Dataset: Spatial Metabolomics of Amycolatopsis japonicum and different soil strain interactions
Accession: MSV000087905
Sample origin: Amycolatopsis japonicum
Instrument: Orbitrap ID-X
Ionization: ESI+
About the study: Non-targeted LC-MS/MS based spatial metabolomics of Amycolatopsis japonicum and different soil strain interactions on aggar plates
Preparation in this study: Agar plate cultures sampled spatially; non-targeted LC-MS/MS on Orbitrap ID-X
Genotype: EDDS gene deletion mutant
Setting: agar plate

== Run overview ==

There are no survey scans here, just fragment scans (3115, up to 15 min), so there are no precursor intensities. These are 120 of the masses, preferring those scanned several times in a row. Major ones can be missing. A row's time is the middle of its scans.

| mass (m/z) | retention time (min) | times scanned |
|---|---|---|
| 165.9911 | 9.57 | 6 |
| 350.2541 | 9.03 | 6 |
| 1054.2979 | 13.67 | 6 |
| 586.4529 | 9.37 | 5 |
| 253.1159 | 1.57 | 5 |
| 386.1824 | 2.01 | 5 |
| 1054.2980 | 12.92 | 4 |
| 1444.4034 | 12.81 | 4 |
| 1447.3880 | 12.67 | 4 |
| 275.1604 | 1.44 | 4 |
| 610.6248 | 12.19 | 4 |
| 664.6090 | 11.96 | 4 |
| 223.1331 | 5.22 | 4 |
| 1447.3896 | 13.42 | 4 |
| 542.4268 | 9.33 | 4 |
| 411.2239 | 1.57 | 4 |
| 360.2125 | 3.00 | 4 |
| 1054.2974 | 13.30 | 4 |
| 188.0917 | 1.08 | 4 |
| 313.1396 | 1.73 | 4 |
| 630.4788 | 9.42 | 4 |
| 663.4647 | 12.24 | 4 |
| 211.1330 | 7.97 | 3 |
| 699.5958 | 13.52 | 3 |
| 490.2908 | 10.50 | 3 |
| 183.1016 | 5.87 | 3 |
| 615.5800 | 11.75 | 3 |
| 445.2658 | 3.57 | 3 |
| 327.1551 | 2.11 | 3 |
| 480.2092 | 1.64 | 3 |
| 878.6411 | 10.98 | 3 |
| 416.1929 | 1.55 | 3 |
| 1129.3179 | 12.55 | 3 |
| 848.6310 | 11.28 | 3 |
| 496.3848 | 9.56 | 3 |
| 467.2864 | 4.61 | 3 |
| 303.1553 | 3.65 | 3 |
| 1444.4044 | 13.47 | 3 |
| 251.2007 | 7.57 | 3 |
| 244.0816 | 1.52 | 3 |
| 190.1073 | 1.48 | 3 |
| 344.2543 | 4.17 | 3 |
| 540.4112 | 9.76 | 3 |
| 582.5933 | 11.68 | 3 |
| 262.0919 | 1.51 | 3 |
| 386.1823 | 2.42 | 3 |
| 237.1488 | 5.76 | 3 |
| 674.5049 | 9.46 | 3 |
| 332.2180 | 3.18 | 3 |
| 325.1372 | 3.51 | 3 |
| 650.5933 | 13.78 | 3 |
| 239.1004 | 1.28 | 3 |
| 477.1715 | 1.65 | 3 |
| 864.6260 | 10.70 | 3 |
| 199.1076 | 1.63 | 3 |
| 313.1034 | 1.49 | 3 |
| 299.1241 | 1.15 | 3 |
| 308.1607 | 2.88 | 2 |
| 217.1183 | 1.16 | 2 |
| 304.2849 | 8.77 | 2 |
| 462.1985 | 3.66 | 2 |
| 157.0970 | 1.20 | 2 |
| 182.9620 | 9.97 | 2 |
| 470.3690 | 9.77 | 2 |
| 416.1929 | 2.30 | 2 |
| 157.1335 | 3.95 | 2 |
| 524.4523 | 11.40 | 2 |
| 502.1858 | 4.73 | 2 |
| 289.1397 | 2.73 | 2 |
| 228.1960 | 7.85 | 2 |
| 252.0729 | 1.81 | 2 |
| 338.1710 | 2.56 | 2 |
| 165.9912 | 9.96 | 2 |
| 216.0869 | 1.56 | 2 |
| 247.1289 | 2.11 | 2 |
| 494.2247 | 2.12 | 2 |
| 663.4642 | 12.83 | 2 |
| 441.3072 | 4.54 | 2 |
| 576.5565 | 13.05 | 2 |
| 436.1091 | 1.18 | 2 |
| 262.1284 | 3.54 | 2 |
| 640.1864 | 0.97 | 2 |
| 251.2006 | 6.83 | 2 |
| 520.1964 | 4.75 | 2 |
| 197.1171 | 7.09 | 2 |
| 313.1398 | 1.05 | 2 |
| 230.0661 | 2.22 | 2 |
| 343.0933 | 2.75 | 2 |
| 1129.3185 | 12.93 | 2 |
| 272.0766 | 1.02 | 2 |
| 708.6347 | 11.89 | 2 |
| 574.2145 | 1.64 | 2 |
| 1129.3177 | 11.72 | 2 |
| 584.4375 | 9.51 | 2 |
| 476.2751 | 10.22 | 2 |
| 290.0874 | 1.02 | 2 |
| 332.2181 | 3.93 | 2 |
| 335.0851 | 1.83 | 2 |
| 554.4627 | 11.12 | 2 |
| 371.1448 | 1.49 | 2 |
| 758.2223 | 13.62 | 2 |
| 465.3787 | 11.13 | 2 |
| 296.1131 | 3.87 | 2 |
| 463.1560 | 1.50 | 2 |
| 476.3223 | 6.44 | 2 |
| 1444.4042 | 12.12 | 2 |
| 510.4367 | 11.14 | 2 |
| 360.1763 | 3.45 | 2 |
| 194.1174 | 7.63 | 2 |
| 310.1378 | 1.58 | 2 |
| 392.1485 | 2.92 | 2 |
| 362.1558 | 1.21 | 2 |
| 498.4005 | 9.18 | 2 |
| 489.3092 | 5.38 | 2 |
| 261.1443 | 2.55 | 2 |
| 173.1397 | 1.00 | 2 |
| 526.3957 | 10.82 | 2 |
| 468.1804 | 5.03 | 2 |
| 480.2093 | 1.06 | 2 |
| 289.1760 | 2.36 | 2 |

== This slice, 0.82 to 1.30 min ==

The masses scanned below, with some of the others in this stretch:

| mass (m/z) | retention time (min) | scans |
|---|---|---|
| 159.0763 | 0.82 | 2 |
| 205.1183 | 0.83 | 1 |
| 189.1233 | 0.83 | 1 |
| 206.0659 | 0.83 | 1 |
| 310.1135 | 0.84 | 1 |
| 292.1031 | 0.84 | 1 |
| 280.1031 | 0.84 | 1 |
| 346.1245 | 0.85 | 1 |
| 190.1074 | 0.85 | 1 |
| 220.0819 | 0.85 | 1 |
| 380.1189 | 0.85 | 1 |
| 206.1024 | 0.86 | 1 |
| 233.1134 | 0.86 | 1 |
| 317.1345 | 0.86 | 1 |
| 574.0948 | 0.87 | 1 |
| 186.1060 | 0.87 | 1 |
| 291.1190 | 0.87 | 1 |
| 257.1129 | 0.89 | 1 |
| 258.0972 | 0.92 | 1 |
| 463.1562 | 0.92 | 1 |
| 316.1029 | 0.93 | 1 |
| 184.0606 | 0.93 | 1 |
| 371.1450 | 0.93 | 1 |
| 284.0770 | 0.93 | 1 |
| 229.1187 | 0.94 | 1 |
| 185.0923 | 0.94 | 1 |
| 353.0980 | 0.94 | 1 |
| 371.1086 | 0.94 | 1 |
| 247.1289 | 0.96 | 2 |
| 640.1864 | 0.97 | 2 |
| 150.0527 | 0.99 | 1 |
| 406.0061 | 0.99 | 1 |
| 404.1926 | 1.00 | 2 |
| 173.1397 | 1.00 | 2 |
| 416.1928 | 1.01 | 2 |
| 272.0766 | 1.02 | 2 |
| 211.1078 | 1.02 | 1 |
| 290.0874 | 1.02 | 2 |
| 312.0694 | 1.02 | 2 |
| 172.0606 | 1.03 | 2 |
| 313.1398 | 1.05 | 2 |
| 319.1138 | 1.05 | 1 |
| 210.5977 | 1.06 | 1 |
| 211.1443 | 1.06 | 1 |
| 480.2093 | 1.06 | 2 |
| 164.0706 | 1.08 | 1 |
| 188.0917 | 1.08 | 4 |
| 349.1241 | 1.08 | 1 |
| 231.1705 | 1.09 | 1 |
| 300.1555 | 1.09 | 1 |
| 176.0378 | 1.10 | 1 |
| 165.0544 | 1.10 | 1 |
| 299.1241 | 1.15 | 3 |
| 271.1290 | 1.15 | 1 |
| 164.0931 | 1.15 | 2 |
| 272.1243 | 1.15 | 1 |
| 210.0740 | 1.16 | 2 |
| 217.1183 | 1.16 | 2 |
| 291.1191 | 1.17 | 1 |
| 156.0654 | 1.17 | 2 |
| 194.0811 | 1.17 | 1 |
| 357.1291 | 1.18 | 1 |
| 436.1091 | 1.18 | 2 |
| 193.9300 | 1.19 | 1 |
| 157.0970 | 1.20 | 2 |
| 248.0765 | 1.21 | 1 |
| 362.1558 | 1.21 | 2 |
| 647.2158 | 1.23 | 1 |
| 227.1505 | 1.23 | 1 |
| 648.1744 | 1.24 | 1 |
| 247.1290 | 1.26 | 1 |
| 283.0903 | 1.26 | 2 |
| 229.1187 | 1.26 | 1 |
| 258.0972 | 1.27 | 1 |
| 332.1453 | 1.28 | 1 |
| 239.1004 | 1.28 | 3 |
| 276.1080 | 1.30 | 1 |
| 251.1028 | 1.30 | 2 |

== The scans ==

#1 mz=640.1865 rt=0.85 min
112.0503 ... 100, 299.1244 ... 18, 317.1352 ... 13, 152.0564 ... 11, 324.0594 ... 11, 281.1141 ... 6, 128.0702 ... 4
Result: The ion is C22H35N5O15P+.
Fragment ions:
  112.0503: C4H6N3O+
  128.0702: C6H10NO2+
  152.0564: C5H6N5O+
  281.1141: C11H22O6P+
  317.1352: C11H26O8P+
  324.0594: C9H15N3O8P+

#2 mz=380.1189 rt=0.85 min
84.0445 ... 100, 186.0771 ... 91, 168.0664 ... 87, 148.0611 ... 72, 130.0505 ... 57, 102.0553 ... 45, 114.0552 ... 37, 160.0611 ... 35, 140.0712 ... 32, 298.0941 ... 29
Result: Low-mass fragments fit 148.0611 C6H6N5+, 114.0552 C5H8NO2+, 102.0553 C4H8NO2+, 84.0445 C4H6NO+. No formula scored well. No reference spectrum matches.

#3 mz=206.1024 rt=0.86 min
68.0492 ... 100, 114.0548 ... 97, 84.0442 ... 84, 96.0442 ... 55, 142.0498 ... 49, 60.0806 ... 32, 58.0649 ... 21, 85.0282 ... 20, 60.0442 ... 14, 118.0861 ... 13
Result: The ion is C8H16NO5+.
Fragment ions:
  58.0649: C3H8N+
  60.0442: C2H6NO+
  60.0806: C3H10N+
  68.0492: C4H6N+
  84.0442: C4H6NO+
  85.0282: C4H5O2+
  96.0442: C5H6NO+
  114.0548: C5H8NO2+ loss of C3H8O3
  118.0861: C5H12NO2+ loss of C3H4O3
  142.0498: C6H8NO3+

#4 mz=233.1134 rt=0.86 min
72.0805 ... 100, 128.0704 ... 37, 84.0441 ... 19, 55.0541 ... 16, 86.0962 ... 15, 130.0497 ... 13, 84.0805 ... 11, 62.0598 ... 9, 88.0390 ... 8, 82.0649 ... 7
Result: C9H17N2O5+; most likely C9H16N2O5 as [M+H]+. No structure assigned.
Fragment ions:
  55.0541: C4H7+
  62.0598: C2H8NO+
  72.0805: C4H10N+
  82.0649: C5H8N+
  84.0441: C4H6NO+
  84.0805: C5H10N+
  86.0962: C5H12N+
  88.0390: C3H6NO2+
  128.0704: C6H10NO2+
  130.0497: C5H8NO3+

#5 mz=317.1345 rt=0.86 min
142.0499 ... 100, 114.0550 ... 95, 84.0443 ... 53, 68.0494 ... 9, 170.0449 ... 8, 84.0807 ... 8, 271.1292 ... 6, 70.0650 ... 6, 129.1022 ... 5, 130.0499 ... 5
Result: C13H21N2O7+; most likely C13H20N2O7 as [M+H]+. No structure assigned. Likely class: Carboxylic acids and derivatives.
Fragment ions:
  68.0494: C4H6N+
  70.0650: C4H8N+
  84.0443: C4H6NO+
  84.0807: C5H10N+
  114.0550: C5H8NO2+
  129.1022: C6H13N2O+
  130.0499: C5H8NO3+
  142.0499: C6H8NO3+
  170.0449: C7H8NO4+
  271.1292: C12H19N2O5+ loss of CH2O2

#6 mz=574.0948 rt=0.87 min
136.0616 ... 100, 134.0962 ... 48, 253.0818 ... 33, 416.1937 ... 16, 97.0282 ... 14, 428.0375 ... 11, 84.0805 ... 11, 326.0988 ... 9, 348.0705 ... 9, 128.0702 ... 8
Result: Tentatively CC1OC(OP(=O)(O)OP(=O)(O)OCC2OC(n3cnc4c(N)ncnc43)C(O)C2O)C(O)C(O)C1O or a related isomer (C16H25N5O14P2, [M+H]+).
Chance of each structure for C16H25N5O14P2 [M+H]+:
  CC1OC(OP(=O)(O)OP(=O)(O)OCC2OC(n3cnc4c(N)ncnc43)C(O)C2O)C(O)C(O)C1O (26%)
  CC(OP(=O)(OCC1OC(n2cnc3c(N)ncnc32)C(O)C1O)OP(=O)(O)O)C(O)C(O)C(O)C=O (9%)
  none of these (65%)
Fragment ions:
  84.0805: C5H10N+
  97.0282: C5H5O2+
  128.0702: C6H10NO2+
  134.0962: C9H12N+
  136.0616: C5H6N5+

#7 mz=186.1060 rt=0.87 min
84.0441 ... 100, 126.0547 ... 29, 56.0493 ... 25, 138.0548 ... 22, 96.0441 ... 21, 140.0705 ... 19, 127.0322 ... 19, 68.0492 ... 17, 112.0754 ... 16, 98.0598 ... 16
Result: The ion is C8H16N3S+. A better scan would help confirm this. Some main peaks are unassigned, so the spectrum may be mixed.

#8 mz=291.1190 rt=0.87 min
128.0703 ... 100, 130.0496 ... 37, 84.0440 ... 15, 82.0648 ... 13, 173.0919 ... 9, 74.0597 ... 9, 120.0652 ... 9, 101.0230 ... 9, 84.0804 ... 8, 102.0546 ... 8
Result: C11H19N2O7+; most likely C11H18N2O7 as [M+H]+. No structure assigned.
Chance of each structure for C11H18N2O7 [M+H]+:
  CC(=O)NC(CCC(=O)NC(C(=O)O)C(C)O)C(=O)O (in silico) (13%)
  none of these (87%)
Fragment ions:
  74.0597: C3H8NO+
  82.0648: C5H8N+
  84.0440: C4H6NO+
  84.0804: C5H10N+
  101.0230: C4H5O3+
  102.0546: C4H8NO2+
  120.0652: C4H10NO3+
  128.0703: C6H10NO2+
  130.0496: C5H8NO3+
  173.0919: C7H13N2O3+

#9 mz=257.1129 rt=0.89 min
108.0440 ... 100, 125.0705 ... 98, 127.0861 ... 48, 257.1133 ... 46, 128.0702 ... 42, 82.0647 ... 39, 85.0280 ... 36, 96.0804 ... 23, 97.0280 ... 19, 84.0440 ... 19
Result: C11H17N2O5+; most likely C11H16N2O5 as [M+H]+. No structure assigned.
Chance of each structure for C11H16N2O5 [M+H]+:
  1-(beta-Ribofuranosyl)-1,4-dihydronicotinamide, NC(=O)C1=CN(C2OC(CO)C(O)C2O)C=CC1 (31%)
  O=C(NC1OC(CO)C(O)C1O)C1C=NC=CC1 (5%)
  none of these (64%)
Fragment ions:
  82.0647: C5H8N+
  84.0440: C4H6NO+
  85.0280: C4H5O2+
  96.0804: C6H10N+
  97.0280: C5H5O2+
  108.0440: C6H6NO+
  125.0705: C6H9N2O+
  127.0861: C6H11N2O+
  128.0702: C6H10NO2+
  257.1133: C11H17N2O5+ (precursor)

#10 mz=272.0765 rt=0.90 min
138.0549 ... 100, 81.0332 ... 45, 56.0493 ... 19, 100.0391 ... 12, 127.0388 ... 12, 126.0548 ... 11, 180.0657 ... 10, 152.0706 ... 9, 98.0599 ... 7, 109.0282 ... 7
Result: The ion is C11H14NO7+.
Chance of each structure:
  2-succinylamino-6-oxoheptanedioic acid, O=C(O)CCC(=O)NC(CCCC(=O)C(=O)O)C(=O)O as [M+H-H2O]+ (25%)
  2-(2,5-dioxopyrrolidin-1-yl)-6-oxoheptanedioic acid, O=C(O)C(=O)CCCC(C(=O)O)N1C(=O)CCC1=O as [M+H]+ (10%)
  none of these (65%)
Fragment ions:
  56.0493: C3H6N+
  81.0332: C5H5O+
  98.0599: C5H8NO+
  100.0391: C4H6NO2+
  109.0282: C6H5O2+
  126.0548: C6H8NO2+
  127.0388: C6H7O3+
  138.0549: C7H8NO2+
  152.0706: C8H10NO2+
  180.0657: C9H10NO3+ loss of C2H4O4

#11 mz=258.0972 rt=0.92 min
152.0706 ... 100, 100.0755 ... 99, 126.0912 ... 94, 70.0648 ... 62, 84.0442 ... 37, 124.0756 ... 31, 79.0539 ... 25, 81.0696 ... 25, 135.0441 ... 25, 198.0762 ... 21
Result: The ion is C11H16NO6+.
Fragment ions:
  70.0648: C4H8N+
  79.0539: C6H7+
  81.0696: C6H9+
  84.0442: C4H6NO+
  100.0755: C5H10NO+
  124.0756: C7H10NO+
  126.0912: C7H12NO+
  135.0441: C8H7O2+
  152.0706: C8H10NO2+
  198.0762: C9H12NO4+ loss of C2H4O2

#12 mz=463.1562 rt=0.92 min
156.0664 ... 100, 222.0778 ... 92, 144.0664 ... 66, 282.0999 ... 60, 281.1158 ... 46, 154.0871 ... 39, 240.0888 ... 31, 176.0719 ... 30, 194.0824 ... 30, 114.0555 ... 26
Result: No formula scored well. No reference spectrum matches.

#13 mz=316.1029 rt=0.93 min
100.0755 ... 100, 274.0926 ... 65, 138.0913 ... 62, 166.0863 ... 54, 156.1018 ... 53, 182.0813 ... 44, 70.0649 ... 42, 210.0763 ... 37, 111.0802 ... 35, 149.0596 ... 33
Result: The ion is C13H18NO8+.
Fragment ions:
  70.0649: C4H8N+
  100.0755: C5H10NO+
  111.0802: C7H11O+
  138.0913: C8H12NO+
  149.0596: C9H9O2+
  156.1018: C8H14NO2+
  166.0863: C9H12NO2+
  182.0813: C9H12NO3+
  210.0763: C10H12NO4+
  274.0926: C11H16NO7+ loss of C2H2O

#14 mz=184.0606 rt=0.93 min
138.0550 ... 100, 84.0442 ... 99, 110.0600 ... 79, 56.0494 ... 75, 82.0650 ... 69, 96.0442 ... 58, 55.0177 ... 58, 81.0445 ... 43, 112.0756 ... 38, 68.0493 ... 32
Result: The ion is C8H10NO4+.
Fragment ions:
  55.0177: C3H3O+
  56.0494: C3H6N+
  68.0493: C4H6N+
  82.0650: C5H8N+
  84.0442: C4H6NO+
  96.0442: C5H6NO+ loss of C3H4O3
  110.0600: C6H8NO+ loss of C2H2O3
  112.0756: C6H10NO+ loss of C2O3
  138.0550: C7H8NO2+ loss of CH2O2

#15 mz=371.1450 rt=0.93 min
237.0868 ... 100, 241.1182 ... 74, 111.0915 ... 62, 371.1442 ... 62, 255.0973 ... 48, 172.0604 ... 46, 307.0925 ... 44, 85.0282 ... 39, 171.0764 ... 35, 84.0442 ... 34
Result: Candidate ion formulas, none certain: C16H23N2O8+ 0.63. If right, neutral C16H22N2O8, [M+H]+. If C16H23N2O8+: assigned product ions: 307.0925 C14H15N2O6+, 255.0973 C11H15N2O5+, 241.1182 C11H17N2O4+, 237.0868 C11H13N2O4+, 172.0604 C7H10NO4+, 171.0764 C7H11N2O3+, 111.0915 C6H11N2+, 85.0282 C4H5O2+, 84.0442 C4H6NO+. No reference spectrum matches.

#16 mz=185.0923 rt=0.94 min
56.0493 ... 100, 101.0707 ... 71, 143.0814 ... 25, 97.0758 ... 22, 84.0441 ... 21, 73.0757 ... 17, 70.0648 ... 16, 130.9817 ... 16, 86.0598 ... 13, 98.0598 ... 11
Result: The ion is C8H13N2O3+.
Fragment ions:
  56.0493: C3H6N+
  70.0648: C4H8N+
  73.0757: C3H9N2+
  84.0441: C4H6NO+
  86.0598: C4H8NO+ loss of C4H5NO2
  97.0758: C5H9N2+ loss of C3H4O3
  98.0598: C5H8NO+ loss of C3H5NO2
  101.0707: C4H9N2O+ loss of C4H4O2
  143.0814: C6H11N2O2+ loss of C2H2O

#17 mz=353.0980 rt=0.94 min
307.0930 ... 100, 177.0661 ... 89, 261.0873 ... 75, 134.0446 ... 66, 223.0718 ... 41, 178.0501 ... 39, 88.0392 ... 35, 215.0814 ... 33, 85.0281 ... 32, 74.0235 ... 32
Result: The ion is C15H17N2O8+.
Fragment ions:
  74.0235: C2H4NO2+
  85.0281: C4H5O2+
  88.0392: C3H6NO2+
  134.0446: C4H8NO4+
  177.0661: C9H9N2O2+
  178.0501: C9H8NO3+
  215.0814: C12H11N2O2+
  223.0718: C10H11N2O4+
  261.0873: C13H13N2O4+ loss of C2H4O4
  307.0930: C14H15N2O6+ loss of CH2O2

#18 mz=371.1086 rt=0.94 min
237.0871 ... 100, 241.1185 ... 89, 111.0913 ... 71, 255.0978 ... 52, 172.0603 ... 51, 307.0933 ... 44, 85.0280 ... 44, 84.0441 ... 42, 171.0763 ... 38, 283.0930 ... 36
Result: C15H19N2O9+; most likely C15H18N2O9 as [M+H]+. No structure assigned.
Fragment ions:
  84.0441: C4H6NO+
  85.0280: C4H5O2+
  111.0913: C6H11N2+
  171.0763: C7H11N2O3+
  172.0603: C7H10NO4+
  237.0871: C11H13N2O4+
  241.1185: C11H17N2O4+
  255.0978: C11H15N2O5+
  283.0930: C12H15N2O6+ loss of C3H4O3

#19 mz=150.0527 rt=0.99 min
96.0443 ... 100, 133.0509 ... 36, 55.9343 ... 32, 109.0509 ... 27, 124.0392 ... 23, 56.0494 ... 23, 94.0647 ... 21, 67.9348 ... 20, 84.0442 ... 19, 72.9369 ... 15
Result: Low-mass fragments fit 133.0509 C6H5N4+, 109.0509 C4H5N4+, 96.0443 C5H6NO+, 94.0647 C6H8N+, 84.0442 C4H6NO+, 56.0494 C3H6N+. No formula scored well. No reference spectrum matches.

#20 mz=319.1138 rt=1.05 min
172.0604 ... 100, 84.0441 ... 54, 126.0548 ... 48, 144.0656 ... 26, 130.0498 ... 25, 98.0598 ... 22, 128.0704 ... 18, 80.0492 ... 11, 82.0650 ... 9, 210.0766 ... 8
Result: C12H19N2O8+; most likely C12H18N2O8 as [M+H]+. No structure assigned.
Chance of each structure for C12H18N2O8 [M+H]+:
  NC(CCC(=O)NC(CCCC(=O)C(=O)O)C(=O)O)C(=O)O (in silico) (12%)
  NC(CCCC(=O)C(=O)NC(CCC(=O)O)C(=O)O)C(=O)O (in silico) (8%)
  2-[(1-carboxy-4-oxopentyl)carbamoylamino]pentanedioic acid, CC(=O)CCC(NC(=O)NC(CCC(=O)O)C(=O)O)C(=O)O (5%)
  O=C(O)CCC1NC(O)CN(C(CCC(=O)O)C(=O)O)C1=O (3%)
  none of these (72%)
Fragment ions:
  80.0492: C5H6N+
  82.0650: C5H8N+
  84.0441: C4H6NO+
  98.0598: C5H8NO+
  126.0548: C6H8NO2+
  128.0704: C6H10NO2+
  130.0498: C5H8NO3+
  144.0656: C6H10NO3+
  172.0604: C7H10NO4+
  210.0766: C10H12NO4+

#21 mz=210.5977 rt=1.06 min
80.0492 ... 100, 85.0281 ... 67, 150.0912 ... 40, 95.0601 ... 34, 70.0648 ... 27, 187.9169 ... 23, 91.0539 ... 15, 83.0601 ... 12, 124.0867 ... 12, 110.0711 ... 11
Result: No formula scored well. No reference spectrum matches.

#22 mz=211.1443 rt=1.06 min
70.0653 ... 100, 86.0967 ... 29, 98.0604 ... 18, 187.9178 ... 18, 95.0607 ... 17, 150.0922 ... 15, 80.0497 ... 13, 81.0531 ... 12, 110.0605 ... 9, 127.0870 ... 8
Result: [M+H]+ of C11H18N2O2; probably Cyclo(proline-leucine), CC(C)CC1NC(=O)C2CCCN2C1=O or a near isomer.
Fragment ions:
  70.0653: C4H8N+
  80.0497: C5H6N+
  86.0967: C5H12N+
  95.0607: C5H7N2+
  98.0604: C5H8NO+
  110.0605: C6H8NO+
  127.0870: C6H11N2O+ loss of C5H8O

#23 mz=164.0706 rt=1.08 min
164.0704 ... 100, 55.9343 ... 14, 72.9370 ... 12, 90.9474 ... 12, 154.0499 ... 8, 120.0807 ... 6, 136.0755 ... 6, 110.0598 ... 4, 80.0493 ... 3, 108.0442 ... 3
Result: Best ion formula, uncertain: C9H10NO2+.

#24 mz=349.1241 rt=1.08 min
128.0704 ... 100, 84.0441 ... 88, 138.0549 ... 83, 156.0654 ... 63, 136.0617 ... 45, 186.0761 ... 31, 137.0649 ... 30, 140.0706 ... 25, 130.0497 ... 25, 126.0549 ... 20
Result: C13H21N2O9+; most likely C13H20N2O9 as [M+H]+. No structure assigned. Likely class: Carboxylic acids and derivatives.
Fragment ions:
  84.0441: C4H6NO+
  126.0549: C6H8NO2+
  128.0704: C6H10NO2+
  130.0497: C5H8NO3+
  138.0549: C7H8NO2+
  140.0706: C7H10NO2+
  156.0654: C7H10NO3+
  186.0761: C8H12NO4+

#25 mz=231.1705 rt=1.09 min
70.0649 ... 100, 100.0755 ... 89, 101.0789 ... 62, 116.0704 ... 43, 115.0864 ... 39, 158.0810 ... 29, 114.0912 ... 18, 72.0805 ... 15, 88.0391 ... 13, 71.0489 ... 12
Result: C11H23N2O3+; most likely C11H22N2O3 as [M+H]+. No structure assigned.
Fragment ions:
  70.0649: C4H8N+
  71.0489: C4H7O+
  72.0805: C4H10N+
  88.0391: C3H6NO2+
  100.0755: C5H10NO+
  114.0912: C6H12NO+
  115.0864: C5H11N2O+
  116.0704: C5H10NO2+
  158.0810: C7H12NO3+ loss of C4H11N

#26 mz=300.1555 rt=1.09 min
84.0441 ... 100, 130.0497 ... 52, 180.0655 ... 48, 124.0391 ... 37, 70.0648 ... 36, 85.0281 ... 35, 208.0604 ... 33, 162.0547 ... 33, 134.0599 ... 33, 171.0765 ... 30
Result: Best ion formula, uncertain: C13H22N3O5+.
Fragment ions:
  70.0648: C4H8N+
  84.0441: C4H6NO+
  85.0281: C4H5O2+
  124.0391: C6H6NO2+
  130.0497: C5H8NO3+
  134.0599: C8H8NO+
  162.0547: C9H8NO2+
  171.0765: C7H11N2O3+
  180.0655: C9H10NO3+
  208.0604: C10H10NO4+

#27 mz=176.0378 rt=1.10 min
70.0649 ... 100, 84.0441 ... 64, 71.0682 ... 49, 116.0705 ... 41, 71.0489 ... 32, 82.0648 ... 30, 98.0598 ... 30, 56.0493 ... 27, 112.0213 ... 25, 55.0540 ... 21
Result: The ion is C6H10NO3S+.
Fragment ions:
  55.0540: C4H7+
  56.0493: C3H6N+
  70.0649: C4H8N+
  71.0489: C4H7O+
  82.0648: C5H8N+ loss of CH2O3S
  84.0441: C4H6NO+ loss of C2H4O2S
  98.0598: C5H8NO+ loss of CH2O2S
  112.0213: C5H6NS+ loss of CH2O2 + H2O
  116.0705: C5H10NO2+ loss of COS

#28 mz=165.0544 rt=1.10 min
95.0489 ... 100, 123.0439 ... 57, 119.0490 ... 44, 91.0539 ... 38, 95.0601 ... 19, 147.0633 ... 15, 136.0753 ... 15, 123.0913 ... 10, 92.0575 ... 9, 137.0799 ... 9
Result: The ion is C9H9O3+.
Fragment ions:
  91.0539: C7H7+ loss of C2H2O3
  95.0489: C6H7O+ loss of C3H2O2
  119.0490: C8H7O+ loss of CH2O2
  123.0439: C7H7O2+ loss of C2H2O

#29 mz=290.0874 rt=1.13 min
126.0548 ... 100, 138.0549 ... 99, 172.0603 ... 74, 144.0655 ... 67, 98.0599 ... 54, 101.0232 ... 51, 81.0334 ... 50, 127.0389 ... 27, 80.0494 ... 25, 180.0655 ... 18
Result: The ion is C11H16NO8+.
Fragment ions:
  80.0494: C5H6N+
  81.0334: C5H5O+
  98.0599: C5H8NO+
  101.0232: C4H5O3+
  126.0548: C6H8NO2+
  127.0389: C6H7O3+
  138.0549: C7H8NO2+
  144.0655: C6H10NO3+
  172.0603: C7H10NO4+
  180.0655: C9H10NO3+

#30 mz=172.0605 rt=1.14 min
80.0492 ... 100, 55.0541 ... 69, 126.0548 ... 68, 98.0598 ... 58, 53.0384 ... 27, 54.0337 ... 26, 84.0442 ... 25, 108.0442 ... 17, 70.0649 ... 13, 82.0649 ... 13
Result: The ion is C7H10NO4+.
Fragment ions:
  53.0384: C4H5+
  54.0337: C3H4N+
  55.0541: C4H7+
  70.0649: C4H8N+
  80.0492: C5H6N+ loss of C2H4O4
  82.0649: C5H8N+ loss of C2H2O4
  84.0442: C4H6NO+ loss of C3H4O3
  98.0598: C5H8NO+ loss of C2H2O3
  108.0442: C6H6NO+ loss of CH2O2 + H2O
  126.0548: C6H8NO2+ loss of CH2O2

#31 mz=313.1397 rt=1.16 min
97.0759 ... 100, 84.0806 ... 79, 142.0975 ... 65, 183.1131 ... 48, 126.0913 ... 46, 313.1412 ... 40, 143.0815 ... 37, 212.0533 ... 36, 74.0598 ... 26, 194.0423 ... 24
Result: Best ion formula, uncertain: C14H21N2O6+. This spectrum alone may not be enough to confirm it.
Fragment ions:
  74.0598: C3H8NO+
  84.0806: C5H10N+
  97.0759: C5H9N2+
  126.0913: C7H12NO+
  143.0815: C6H11N2O2+
  183.1131: C9H15N2O2+
  313.1412: C14H21N2O6+ (precursor)

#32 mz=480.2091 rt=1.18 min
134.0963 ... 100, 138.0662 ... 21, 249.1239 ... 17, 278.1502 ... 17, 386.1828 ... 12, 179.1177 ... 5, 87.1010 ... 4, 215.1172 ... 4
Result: Low-mass fragments fit 138.0662 C6H8N3O+, 134.0963 C9H12N+. Candidate ion formulas, none certain: C21H30N5O8+ 0.19. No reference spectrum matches.

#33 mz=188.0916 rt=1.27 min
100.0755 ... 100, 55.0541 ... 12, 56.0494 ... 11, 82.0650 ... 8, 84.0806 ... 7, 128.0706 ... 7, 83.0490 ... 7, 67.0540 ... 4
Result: The ion is C8H14NO4+. Likely class: Carboxylic acids and derivatives. May be an in-source fragment.
Fragment ions:
  55.0541: C4H7+
  56.0494: C3H6N+
  67.0540: C5H7+
  82.0650: C5H8N+
  83.0490: C5H7O+
  84.0806: C5H10N+
  100.0755: C5H10NO+ loss of C3H4O3
  128.0706: C6H10NO2+ loss of C2H4O2

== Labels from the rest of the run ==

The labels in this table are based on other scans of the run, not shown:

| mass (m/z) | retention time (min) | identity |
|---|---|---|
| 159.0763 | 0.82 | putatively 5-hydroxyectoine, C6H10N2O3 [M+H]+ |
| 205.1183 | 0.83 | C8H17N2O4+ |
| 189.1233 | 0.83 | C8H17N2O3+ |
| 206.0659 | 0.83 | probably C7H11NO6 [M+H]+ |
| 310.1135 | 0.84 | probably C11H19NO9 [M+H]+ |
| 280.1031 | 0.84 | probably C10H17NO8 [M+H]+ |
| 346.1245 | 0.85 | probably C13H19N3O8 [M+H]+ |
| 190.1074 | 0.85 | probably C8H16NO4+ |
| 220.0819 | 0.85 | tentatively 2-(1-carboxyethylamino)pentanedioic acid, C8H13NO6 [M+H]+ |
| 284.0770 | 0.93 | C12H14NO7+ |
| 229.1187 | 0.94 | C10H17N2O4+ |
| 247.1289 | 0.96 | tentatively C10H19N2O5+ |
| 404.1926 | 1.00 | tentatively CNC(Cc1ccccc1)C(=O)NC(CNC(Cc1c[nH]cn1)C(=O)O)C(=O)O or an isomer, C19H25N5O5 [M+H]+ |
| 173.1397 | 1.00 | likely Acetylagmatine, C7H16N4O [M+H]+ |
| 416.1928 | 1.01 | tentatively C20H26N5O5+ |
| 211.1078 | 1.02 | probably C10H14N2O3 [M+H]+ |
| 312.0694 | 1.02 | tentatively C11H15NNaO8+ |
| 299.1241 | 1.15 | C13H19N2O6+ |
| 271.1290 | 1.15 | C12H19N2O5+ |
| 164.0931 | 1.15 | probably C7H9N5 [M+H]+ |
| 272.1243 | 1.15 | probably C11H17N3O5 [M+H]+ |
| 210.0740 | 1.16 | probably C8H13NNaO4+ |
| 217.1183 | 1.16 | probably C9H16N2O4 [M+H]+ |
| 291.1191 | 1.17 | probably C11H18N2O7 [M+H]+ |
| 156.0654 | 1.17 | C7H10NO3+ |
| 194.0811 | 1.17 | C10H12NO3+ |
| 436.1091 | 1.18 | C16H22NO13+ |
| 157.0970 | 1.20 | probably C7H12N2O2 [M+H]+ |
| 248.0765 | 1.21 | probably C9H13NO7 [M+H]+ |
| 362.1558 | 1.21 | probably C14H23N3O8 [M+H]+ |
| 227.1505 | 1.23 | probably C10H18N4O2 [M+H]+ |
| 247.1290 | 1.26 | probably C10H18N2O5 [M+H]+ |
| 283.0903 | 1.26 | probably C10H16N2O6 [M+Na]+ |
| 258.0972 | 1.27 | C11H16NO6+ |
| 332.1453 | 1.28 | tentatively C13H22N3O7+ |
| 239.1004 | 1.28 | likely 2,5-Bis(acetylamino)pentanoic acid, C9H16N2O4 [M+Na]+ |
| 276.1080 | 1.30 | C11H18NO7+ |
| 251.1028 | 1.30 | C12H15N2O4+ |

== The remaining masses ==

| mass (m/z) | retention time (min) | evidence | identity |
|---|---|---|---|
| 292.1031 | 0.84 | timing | probably [M+H-H2O]+ of the molecule that gives 310.1135 (C11H19NO9) |
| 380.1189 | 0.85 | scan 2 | unlabelled |
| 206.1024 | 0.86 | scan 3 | C8H16NO5+ |
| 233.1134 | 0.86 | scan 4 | probably C9H16N2O5 [M+H]+ |
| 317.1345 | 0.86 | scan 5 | probably C13H20N2O7 [M+H]+ |
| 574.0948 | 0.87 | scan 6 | tentatively CC1OC(OP(=O)(O)OP(=O)(O)OCC2OC(n3cnc4c(N)ncnc43)C(O)C2O)C(O)C(O)C1O or an isomer, C16H25N5O14P2 [M+H]+ |
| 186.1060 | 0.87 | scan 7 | probably C8H16N3S+ (the spectrum may be mixed) |
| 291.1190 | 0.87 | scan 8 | probably C11H18N2O7 [M+H]+ |
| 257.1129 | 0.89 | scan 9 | probably C11H16N2O5 [M+H]+ |
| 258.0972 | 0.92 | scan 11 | C11H16NO6+ |
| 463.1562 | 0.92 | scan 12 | unlabelled |
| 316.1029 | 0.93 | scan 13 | C13H18NO8+ |
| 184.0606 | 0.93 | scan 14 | C8H10NO4+ |
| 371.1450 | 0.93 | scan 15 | unlabelled |
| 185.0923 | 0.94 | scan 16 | C8H13N2O3+ |
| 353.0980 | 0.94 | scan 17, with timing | probably [M+H-H2O]+ of the molecule that gives 371.1086 (C15H18N2O9) |
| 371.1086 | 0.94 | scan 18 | probably C15H18N2O9 [M+H]+ |
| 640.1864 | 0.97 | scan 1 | C22H35N5O15P+ |
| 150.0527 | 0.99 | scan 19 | unlabelled |
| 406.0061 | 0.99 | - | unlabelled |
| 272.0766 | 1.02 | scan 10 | C11H14NO7+ |
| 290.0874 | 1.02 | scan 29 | C11H16NO8+ |
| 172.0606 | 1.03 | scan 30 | C7H10NO4+ |
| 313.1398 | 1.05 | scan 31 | tentatively C14H21N2O6+ |
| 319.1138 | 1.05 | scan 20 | probably C12H18N2O8 [M+H]+ |
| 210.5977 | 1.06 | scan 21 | unlabelled |
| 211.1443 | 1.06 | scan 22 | likely Cyclo(proline-leucine) or an isomer, C11H18N2O2 [M+H]+ |
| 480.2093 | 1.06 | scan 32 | unlabelled |
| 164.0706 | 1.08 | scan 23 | tentatively C9H10NO2+ |
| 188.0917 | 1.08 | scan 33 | C8H14NO4+ |
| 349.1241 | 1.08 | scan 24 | probably C13H20N2O9 [M+H]+ |
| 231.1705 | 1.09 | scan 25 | probably C11H22N2O3 [M+H]+ |
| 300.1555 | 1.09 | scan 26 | tentatively C13H22N3O5+ |
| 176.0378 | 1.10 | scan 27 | C6H10NO3S+ |
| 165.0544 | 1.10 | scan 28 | C9H9O3+ |
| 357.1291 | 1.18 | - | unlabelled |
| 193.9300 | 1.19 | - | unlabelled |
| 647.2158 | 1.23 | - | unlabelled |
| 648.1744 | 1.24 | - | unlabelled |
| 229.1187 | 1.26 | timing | probably [M+H-H2O]+ of the molecule that gives 247.1290 (C10H18N2O5) |

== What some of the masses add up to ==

- At 0.84 min, 2 masses probably come from one molecule, C11H19NO9: 310.1135 [M+H]+ and 292.1031 [M+H-H2O]+.
- At 0.94 min, 2 masses probably come from one molecule, C15H18N2O9: 371.1086 [M+H]+ and 353.0980 [M+H-H2O]+.
- At 1.26 min, 2 masses probably come from one molecule, C10H18N2O5: 247.1290 [M+H]+ and 229.1187 [M+H-H2O]+.